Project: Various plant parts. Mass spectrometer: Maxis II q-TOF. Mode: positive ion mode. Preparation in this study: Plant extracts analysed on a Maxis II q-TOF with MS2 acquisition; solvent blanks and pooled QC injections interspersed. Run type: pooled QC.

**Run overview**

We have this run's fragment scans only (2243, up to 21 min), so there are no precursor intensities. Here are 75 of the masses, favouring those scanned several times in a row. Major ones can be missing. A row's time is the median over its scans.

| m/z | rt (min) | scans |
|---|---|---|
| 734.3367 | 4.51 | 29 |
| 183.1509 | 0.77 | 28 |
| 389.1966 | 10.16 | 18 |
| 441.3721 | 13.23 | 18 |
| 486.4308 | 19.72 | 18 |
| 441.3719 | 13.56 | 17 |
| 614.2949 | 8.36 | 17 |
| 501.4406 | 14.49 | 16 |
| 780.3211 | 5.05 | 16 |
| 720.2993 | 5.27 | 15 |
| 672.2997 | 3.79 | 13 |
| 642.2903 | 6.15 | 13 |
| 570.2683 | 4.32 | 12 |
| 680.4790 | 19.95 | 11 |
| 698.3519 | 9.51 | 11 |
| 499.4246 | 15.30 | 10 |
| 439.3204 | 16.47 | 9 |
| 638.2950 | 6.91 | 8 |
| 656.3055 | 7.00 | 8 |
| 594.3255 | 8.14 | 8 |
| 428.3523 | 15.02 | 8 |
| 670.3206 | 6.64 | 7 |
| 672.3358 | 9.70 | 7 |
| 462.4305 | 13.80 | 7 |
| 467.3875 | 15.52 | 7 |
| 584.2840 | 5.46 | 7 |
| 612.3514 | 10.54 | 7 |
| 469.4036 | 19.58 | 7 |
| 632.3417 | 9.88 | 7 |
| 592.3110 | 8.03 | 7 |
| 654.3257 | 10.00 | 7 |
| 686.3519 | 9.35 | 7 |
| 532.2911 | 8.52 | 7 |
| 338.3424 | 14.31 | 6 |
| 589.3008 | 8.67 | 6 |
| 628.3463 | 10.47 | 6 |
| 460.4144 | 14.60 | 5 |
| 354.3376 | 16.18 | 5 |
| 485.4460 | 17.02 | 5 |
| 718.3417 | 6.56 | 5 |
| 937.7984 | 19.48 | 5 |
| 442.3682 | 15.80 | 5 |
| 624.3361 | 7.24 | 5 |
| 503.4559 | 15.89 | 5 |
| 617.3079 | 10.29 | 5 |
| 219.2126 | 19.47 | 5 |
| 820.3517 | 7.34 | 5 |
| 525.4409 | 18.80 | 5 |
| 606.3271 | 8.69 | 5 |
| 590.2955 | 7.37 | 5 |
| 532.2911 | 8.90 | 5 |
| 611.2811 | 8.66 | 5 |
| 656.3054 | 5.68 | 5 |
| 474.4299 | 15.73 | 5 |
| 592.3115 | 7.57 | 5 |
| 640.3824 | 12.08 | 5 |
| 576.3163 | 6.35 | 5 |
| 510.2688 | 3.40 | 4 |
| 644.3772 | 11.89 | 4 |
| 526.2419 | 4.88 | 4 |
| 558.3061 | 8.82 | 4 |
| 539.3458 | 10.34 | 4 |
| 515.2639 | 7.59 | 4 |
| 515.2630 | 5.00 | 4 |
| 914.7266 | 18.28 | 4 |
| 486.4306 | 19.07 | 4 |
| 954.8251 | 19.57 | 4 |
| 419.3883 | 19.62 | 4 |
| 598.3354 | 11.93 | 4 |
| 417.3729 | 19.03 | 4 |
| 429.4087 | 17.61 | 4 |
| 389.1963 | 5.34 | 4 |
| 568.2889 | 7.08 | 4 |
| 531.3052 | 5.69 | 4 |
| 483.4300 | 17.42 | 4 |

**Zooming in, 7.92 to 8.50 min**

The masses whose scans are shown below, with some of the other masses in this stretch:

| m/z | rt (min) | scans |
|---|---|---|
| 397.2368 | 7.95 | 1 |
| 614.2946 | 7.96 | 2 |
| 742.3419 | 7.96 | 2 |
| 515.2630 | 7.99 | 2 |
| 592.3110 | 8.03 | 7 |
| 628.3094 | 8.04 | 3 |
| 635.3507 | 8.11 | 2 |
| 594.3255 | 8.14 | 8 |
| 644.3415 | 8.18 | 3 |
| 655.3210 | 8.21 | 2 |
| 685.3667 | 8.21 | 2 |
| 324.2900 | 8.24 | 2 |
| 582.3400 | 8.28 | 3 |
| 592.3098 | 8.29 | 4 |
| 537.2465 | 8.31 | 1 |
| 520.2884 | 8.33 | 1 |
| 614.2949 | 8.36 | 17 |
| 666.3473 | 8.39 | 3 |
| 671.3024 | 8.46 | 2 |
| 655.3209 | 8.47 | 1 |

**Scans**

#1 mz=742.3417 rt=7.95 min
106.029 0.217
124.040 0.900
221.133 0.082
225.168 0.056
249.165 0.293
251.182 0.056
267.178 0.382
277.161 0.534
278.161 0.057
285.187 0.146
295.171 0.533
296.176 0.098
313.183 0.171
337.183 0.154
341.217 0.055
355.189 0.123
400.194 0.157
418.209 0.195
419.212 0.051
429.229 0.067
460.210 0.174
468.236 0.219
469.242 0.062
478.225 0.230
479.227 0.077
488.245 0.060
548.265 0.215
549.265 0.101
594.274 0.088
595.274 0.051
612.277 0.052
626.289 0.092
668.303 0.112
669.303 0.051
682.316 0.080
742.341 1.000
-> C39H52NO13+; most likely C39H51NO13 as [M+H]+. No structure assigned. Estimated probability 0.90.
Peak assignments:
- 106.029 C6H4NO+
- 124.040 C6H6NO2+
- 221.133 C17H17+
- 249.165 C19H21+
- 251.182 C12H27O5+
- 267.178 C12H27O6+
- 277.161 C20H21O+
- 278.161 C12H24NO6+
- 285.187 C19H25O2+
- 337.183 C15H29O8+
- 341.217 C15H33O8+
- 355.189 C22H27O4+
- 418.209 C19H32NO9+
- 460.210 C28H30NO5+
- 468.236 C27H34NO6+
- 594.274 C33H40NO9+ (loss of C6H12O4)
- 612.277 C33H42NO10+ (loss of C6H10O3)
- 626.289 C34H44NO10+ (loss of C5H8O3)
- 668.303 C36H46NO11+ (loss of C3H6O2)
- 682.316 C37H48NO11+ (loss of C2H4O2)
- 742.341 C39H52NO13+ precursor

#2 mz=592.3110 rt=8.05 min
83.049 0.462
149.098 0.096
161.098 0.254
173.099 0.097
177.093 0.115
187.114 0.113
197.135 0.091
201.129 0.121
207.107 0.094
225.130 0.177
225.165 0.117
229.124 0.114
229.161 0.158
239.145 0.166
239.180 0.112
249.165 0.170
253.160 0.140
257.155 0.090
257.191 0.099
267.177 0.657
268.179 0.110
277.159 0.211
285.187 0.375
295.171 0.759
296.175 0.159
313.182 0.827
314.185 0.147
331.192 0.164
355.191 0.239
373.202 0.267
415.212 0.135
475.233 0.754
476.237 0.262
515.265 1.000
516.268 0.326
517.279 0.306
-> Composition C31H46NO10+; not identified further. Estimated probability 0.99.
Peak assignments:
- 83.049 C5H7O+
- 201.129 C14H17O+
- 225.130 C9H21O6+
- 225.165 C17H21+
- 229.124 C15H17O2+
- 229.161 C16H21O+
- 239.145 C17H19O+
- 239.180 C18H23+
- 249.165 C19H21+
- 253.160 C18H21O+
- 257.155 C17H21O2+
- 257.191 C18H25O+
- 277.159 C20H21O+
- 285.187 C19H25O2+
- 331.192 C20H27O4+
- 415.212 C24H31O6+ (loss of C7H15NO4)
- 475.233 C26H35O8+ (loss of C5H11NO2)
- 515.265 C29H39O8+ (loss of C2H7NO2)
- 517.279 C29H41O8+ (loss of C2H5NO2)

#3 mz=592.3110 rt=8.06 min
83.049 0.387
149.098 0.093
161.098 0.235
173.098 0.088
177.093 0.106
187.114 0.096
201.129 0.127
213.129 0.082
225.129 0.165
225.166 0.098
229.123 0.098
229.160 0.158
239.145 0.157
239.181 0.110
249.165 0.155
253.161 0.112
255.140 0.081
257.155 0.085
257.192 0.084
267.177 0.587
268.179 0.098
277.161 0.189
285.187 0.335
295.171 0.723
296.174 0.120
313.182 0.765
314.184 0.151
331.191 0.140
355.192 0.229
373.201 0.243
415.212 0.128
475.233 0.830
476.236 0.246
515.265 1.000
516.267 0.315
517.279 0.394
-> Composition C31H46NO10+; not identified further. Estimated probability 0.99.
Peak assignments:
- 83.049 C5H7O+
- 149.098 C10H13O+
- 177.093 C11H13O2+
- 201.129 C14H17O+
- 213.129 C15H17O+
- 225.129 C16H17O+
- 229.123 C15H17O2+
- 229.160 C16H21O+
- 239.145 C17H19O+
- 239.181 C18H23+
- 249.165 C19H21+
- 255.140 C17H19O2+
- 257.155 C17H21O2+
- 257.192 C18H25O+
- 277.161 C20H21O+
- 285.187 C19H25O2+
- 331.191 C20H27O4+
- 373.201 C22H29O5+
- 415.212 C24H31O6+ (loss of C7H15NO4)
- 475.233 C26H35O8+ (loss of C5H11NO2)
- 515.265 C29H39O8+ (loss of C2H7NO2)
- 517.279 C29H41O8+ (loss of C2H5NO2)

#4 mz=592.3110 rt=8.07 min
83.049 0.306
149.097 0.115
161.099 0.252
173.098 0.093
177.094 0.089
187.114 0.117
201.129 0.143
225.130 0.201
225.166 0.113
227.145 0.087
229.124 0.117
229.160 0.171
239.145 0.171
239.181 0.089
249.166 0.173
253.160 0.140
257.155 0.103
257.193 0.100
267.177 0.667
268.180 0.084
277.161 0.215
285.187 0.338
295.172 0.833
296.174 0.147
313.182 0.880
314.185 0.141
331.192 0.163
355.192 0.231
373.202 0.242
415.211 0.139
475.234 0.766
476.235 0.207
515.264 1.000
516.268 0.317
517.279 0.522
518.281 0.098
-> Composition C31H46NO10+; not identified further. Estimated probability 0.99.
Peak assignments:
- 83.049 C5H7O+
- 149.097 C10H13O+
- 201.129 C14H17O+
- 225.130 C9H21O6+
- 225.166 C17H21+
- 227.145 C16H19O+
- 229.124 C15H17O2+
- 229.160 C16H21O+
- 239.145 C17H19O+
- 239.181 C18H23+
- 249.166 C12H25O5+
- 253.160 C18H21O+
- 257.155 C17H21O2+
- 285.187 C19H25O2+
- 331.192 C20H27O4+
- 415.211 C24H31O6+ (loss of C7H15NO4)
- 475.234 C26H35O8+ (loss of C5H11NO2)
- 515.264 C29H39O8+ (loss of C2H7NO2)
- 517.279 C29H41O8+ (loss of C2H5NO2)

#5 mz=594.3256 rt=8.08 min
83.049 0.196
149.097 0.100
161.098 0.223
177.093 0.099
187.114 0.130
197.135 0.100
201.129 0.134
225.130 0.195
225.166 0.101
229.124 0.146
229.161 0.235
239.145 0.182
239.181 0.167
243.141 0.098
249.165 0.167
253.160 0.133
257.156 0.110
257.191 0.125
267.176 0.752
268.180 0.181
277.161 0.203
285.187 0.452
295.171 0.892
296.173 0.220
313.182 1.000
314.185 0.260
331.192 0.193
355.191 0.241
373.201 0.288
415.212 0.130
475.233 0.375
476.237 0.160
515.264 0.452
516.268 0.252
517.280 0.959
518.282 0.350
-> Composition C31H48NO10+; not identified further. Estimated probability 1.00. Class: Prenol lipids.
Peak assignments:
- 83.049 C5H7O+
- 149.097 C10H13O+
- 201.129 C14H17O+
- 225.130 C16H17O+
- 229.124 C15H17O2+
- 229.161 C16H21O+
- 239.145 C17H19O+
- 239.181 C18H23+
- 249.165 C19H21+
- 253.160 C18H21O+
- 257.156 C17H21O2+
- 257.191 C18H25O+
- 267.176 C19H23O+
- 285.187 C19H25O2+
- 331.192 C20H27O4+
- 355.191 C22H27O4+
- 373.201 C22H29O5+
- 415.212 C24H31O6+ (loss of C7H17NO4)
- 475.233 C26H35O8+ (loss of C5H13NO2)
- 515.264 C29H39O8+
- 517.280 C29H41O8+ (loss of C2H7NO2)

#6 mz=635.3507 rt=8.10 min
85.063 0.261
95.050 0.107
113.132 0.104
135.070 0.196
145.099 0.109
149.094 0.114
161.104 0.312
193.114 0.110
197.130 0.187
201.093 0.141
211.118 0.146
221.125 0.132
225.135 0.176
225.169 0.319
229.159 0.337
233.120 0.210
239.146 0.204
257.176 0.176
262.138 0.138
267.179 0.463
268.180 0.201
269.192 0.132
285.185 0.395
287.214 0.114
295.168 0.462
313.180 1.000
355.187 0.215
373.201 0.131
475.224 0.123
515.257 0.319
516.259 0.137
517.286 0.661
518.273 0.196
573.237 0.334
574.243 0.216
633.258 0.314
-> Composition C33H51N2O10+; not identified further. Another ion of the same compound would help confirm this. Estimated probability 0.93.
Peak assignments:
- 95.050 C6H7O+
- 113.132 C8H17+
- 145.099 C11H13+
- 149.094 C10H13O+
- 211.118 C8H19O6+
- 225.135 C9H21O6+
- 229.159 C16H21O+
- 239.146 C10H23O6+
- 257.176 C14H25O4+
- 267.179 C12H27O6+
- 269.192 C19H25O+
- 285.185 C19H25O2+
- 287.214 C18H27N2O+
- 313.180 C20H25O3+
- 373.201 C22H29O5+
- 475.224 C21H35N2O10+ (loss of C12H16)
- 517.286 C28H41N2O7+ (loss of C5H10O3)
- 518.273 C28H40NO8+ (loss of C5H11NO2)

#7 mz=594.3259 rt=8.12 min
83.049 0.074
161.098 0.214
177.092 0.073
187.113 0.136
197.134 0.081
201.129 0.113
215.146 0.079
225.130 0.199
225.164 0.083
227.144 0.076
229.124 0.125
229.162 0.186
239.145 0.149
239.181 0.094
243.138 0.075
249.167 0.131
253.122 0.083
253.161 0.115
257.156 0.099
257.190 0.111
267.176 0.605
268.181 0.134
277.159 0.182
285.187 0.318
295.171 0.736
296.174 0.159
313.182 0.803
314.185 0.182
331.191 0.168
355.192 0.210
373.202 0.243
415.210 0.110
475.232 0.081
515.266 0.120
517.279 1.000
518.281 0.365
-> Composition C31H48NO10+; not identified further. Estimated probability 1.00. Class: Prenol lipids.
Peak assignments:
- 83.049 C5H7O+
- 177.092 C11H13O2+
- 187.113 C13H15O+
- 197.134 C15H17+
- 201.129 C14H17O+
- 225.164 C17H21+
- 227.144 C16H19O+
- 229.124 C15H17O2+
- 239.145 C17H19O+
- 239.181 C18H23+
- 243.138 C16H19O2+
- 249.167 C12H25O5+
- 253.122 C17H17O2+
- 257.156 C17H21O2+
- 257.190 C18H25O+
- 267.176 C19H23O+
- 277.159 C20H21O+
- 285.187 C19H25O2+
- 295.171 C20H23O2+
- 331.191 C20H27O4+
- 415.210 C24H31O6+ (loss of C7H17NO4)
- 475.232 C26H35O8+ (loss of C5H13NO2)
- 515.266 C29H39O8+
- 517.279 C29H41O8+ (loss of C2H7NO2)

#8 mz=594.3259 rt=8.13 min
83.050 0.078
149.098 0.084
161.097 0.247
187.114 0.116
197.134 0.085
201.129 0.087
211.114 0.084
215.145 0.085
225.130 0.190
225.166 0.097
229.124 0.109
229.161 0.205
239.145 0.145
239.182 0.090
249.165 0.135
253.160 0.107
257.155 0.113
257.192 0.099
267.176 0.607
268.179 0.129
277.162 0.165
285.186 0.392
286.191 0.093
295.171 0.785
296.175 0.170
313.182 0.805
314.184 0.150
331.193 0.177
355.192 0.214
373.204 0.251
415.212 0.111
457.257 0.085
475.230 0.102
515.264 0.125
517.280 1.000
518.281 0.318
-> Composition C31H48NO10+; not identified further. Estimated probability 1.00. Class: Prenol lipids.
Peak assignments:
- 83.050 C5H7O+
- 161.097 C11H13O+
- 197.134 C15H17+
- 201.129 C14H17O+
- 215.145 C15H19O+
- 225.130 C9H21O6+
- 225.166 C17H21+
- 229.124 C15H17O2+
- 229.161 C16H21O+
- 239.145 C17H19O+
- 249.165 C19H21+
- 253.160 C18H21O+
- 257.155 C17H21O2+
- 257.192 C18H25O+
- 267.176 C19H23O+
- 277.162 C13H25O6+
- 285.186 C19H25O2+
- 331.193 C20H27O4+
- 415.212 C24H31O6+ (loss of C7H17NO4)
- 457.257 C27H37O6+ (loss of C4H11NO4)
- 475.230 C26H35O8+ (loss of C5H13NO2)
- 515.264 C29H39O8+
- 517.280 C29H41O8+ (loss of C2H7NO2)

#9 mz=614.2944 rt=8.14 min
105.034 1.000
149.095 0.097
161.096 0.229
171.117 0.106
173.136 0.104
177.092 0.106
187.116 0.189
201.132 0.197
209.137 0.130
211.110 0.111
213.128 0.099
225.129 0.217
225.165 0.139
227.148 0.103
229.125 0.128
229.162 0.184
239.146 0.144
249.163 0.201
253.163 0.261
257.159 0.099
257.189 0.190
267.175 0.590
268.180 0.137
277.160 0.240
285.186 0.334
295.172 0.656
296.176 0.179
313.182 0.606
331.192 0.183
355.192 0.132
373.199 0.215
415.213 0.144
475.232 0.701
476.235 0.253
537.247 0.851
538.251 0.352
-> Composition C33H44NO10+; not identified further. Estimated probability 0.92.
Peak assignments:
- 105.034 C7H5O+
- 149.095 C10H13O+
- 161.096 C11H13O+
- 171.117 C13H15+
- 177.092 C11H13O2+
- 209.137 C9H21O5+
- 211.110 C15H15O+
- 213.128 C15H17O+
- 225.129 C16H17O+
- 225.165 C17H21+
- 239.146 C10H23O6+
- 249.163 C19H21+
- 253.163 C11H25O6+
- 257.189 C18H25O+
- 267.175 C19H23O+
- 277.160 C20H21O+
- 285.186 C19H25O2+
- 373.199 C22H29O5+
- 415.213 C24H31O6+ (loss of C9H13NO4)
- 475.232 C26H35O8+ (loss of C7H9NO2)
- 537.247 C31H37O8+ (loss of C2H7NO2)

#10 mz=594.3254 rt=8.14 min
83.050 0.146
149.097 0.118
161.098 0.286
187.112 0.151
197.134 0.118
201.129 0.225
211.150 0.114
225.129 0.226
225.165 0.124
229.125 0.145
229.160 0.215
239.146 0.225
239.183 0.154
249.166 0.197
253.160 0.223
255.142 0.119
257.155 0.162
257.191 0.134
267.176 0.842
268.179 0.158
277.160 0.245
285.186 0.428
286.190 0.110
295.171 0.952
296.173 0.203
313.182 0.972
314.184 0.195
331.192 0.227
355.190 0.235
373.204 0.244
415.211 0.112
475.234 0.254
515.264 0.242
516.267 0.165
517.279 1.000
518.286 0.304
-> Composition C31H48NO10+; not identified further. Estimated probability 1.00. Class: Prenol lipids.
Peak assignments:
- 83.050 C5H7O+
- 149.097 C10H13O+
- 187.112 C13H15O+
- 197.134 C15H17+
- 201.129 C14H17O+
- 211.150 C16H19+
- 225.129 C16H17O+
- 225.165 C17H21+
- 229.160 C16H21O+
- 239.146 C10H23O6+
- 249.166 C12H25O5+
- 253.160 C18H21O+
- 255.142 C10H23O7+
- 257.155 C17H21O2+
- 257.191 C18H25O+
- 267.176 C19H23O+
- 277.160 C20H21O+
- 285.186 C19H25O2+
- 331.192 C20H27O4+
- 355.190 C22H27O4+
- 415.211 C24H31O6+ (loss of C7H17NO4)
- 475.234 C26H35O8+ (loss of C5H13NO2)
- 515.264 C29H39O8+
- 517.279 C29H41O8+ (loss of C2H7NO2)

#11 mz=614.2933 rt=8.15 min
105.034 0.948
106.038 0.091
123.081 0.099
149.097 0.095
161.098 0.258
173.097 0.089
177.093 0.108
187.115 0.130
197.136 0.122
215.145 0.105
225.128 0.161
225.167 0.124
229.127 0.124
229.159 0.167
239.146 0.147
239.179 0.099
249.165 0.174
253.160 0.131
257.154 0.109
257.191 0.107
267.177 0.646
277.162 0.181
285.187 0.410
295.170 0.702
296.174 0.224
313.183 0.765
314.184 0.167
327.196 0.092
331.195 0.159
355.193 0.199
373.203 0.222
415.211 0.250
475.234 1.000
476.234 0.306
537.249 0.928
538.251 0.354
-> Composition C33H44NO10+; not identified further. Estimated probability 0.92. Class: Prenol lipids.
Peak assignments:
- 105.034 C7H5O+
- 123.081 C8H11O+
- 149.097 C10H13O+
- 173.097 C12H13O+
- 215.145 C15H19O+
- 225.128 C16H17O+
- 229.159 C16H21O+
- 239.146 C10H23O6+
- 239.179 C18H23+
- 249.165 C19H21+
- 253.160 C18H21O+
- 257.154 C17H21O2+
- 257.191 C18H25O+
- 277.162 C13H25O6+
- 285.187 C19H25O2+
- 295.170 C20H23O2+
- 327.196 C21H27O3+
- 415.211 C24H31O6+ (loss of C9H13NO4)
- 475.234 C26H35O8+ (loss of C7H9NO2)
- 537.249 C31H37O8+ (loss of C2H7NO2)

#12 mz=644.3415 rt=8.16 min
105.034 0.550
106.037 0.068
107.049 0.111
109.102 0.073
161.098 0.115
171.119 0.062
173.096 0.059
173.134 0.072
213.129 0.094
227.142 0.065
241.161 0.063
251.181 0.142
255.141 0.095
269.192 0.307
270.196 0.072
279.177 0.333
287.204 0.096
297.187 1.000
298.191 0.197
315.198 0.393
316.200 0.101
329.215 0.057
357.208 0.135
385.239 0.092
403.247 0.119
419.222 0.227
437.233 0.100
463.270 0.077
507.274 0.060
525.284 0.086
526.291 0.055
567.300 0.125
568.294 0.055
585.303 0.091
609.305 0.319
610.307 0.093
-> Composition C35H50NO10+; not identified further. Estimated probability 0.91.
Peak assignments:
- 105.034 C7H5O+
- 107.049 C7H7O+
- 109.102 C8H13+
- 161.098 C11H13O+
- 173.096 C12H13O+
- 173.134 C13H17+
- 213.129 C15H17O+
- 227.142 C16H19O+
- 251.181 C19H23+
- 255.141 C10H23O7+
- 269.192 C19H25O+
- 403.247 C24H35O5+
- 463.270 C26H39O7+ (loss of C9H11NO3)
- 507.274 C31H39O6+ (loss of C4H11NO4)
- 525.284 C31H41O7+ (loss of C4H9NO3)
- 526.291 C34H40NO4+
- 567.300 C33H43O8+ (loss of C2H7NO2)
- 568.294 C32H42NO8+ (loss of C3H8O2)
- 585.303 C33H45O9+ (loss of C2H5NO)
- 609.305 C35H45O9+ (loss of H2O + NH3)

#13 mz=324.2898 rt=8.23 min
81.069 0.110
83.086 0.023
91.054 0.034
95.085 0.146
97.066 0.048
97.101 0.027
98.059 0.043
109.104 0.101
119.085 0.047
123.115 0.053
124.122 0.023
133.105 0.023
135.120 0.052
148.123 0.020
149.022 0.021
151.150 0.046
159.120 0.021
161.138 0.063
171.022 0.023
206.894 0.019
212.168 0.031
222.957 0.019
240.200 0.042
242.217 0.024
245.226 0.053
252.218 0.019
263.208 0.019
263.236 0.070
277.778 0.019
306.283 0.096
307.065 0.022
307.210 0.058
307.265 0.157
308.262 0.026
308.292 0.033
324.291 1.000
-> Composition C20H38NO2+; not identified further.

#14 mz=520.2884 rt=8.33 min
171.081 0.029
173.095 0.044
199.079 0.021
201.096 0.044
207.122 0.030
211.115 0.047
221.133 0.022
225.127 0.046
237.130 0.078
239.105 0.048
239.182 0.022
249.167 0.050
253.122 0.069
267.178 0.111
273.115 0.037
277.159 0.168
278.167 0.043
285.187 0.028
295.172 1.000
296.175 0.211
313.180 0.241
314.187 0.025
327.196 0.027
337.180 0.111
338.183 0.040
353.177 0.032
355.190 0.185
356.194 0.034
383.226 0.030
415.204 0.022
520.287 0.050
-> C28H42NO8+; most likely C28H38O8 as [M+NH4]+. No structure assigned. Estimated probability 0.81. Class: Prenol lipids.
Peak assignments:
- 173.095 C12H13O+
- 211.115 C8H19O6+
- 225.127 C16H17O+
- 237.130 C10H21O6+
- 239.105 C16H15O2+
- 249.167 C12H25O5+
- 253.122 C17H17O2+
- 267.178 C12H27O6+
- 277.159 C20H21O+
- 313.180 C20H25O3+
- 355.190 C22H27O4+ (loss of C6H15NO4)
- 520.287 C28H42NO8+ precursor

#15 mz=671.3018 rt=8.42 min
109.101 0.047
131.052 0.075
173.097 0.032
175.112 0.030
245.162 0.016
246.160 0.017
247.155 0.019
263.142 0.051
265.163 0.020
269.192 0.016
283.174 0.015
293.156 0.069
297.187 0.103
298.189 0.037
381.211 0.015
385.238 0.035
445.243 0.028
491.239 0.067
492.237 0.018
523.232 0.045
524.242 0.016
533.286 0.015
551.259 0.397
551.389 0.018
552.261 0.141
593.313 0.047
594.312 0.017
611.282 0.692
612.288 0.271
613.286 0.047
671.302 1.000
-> C34H48NaO12+; most likely C34H48O12 as [M+Na]+. No structure assigned. Estimated probability 0.77.
Peak assignments:
- 109.101 C8H13+
- 173.097 C12H13O+
- 175.112 C12H15O+
- 491.239 C28H36NaO6+ (loss of C6H12O6)
- 523.232 C28H36NaO8+ (loss of C6H12O4)
- 593.313 C33H46NaO8+ (loss of CH2O4)
- 611.282 C32H44NaO10+ (loss of C2H4O2)
- 671.302 C34H48NaO12+ precursor

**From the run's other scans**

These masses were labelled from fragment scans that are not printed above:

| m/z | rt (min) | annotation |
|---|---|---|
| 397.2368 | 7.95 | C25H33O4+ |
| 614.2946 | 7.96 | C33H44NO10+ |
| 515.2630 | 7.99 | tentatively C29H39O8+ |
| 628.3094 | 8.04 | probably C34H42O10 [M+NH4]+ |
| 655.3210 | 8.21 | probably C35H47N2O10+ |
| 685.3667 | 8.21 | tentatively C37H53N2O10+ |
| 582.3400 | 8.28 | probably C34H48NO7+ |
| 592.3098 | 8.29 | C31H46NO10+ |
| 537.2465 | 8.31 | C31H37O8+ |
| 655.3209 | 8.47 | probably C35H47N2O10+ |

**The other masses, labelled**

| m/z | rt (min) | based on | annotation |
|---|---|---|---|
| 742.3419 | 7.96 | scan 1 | probably C39H51NO13 [M+H]+ |
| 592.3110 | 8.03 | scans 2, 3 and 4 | C31H46NO10+ |
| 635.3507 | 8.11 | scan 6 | probably C33H51N2O10+ |
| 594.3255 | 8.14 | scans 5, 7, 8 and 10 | C31H48NO10+ |
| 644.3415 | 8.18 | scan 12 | C35H50NO10+ |
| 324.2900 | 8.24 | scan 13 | probably C20H38NO2+ |
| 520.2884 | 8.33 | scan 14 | probably C28H38O8 [M+NH4]+ |
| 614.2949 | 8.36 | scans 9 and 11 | C33H44NO10+ |
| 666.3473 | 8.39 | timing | probably [M+NH4]+ of the molecule that gives 671.3024 (C34H48O12) |
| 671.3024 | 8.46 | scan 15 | probably C34H48O12 [M+Na]+ |

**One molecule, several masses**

- At 8.46 min, 2 masses probably come from one molecule, C34H48O12: 671.3024 [M+Na]+ and 666.3473 [M+NH4]+.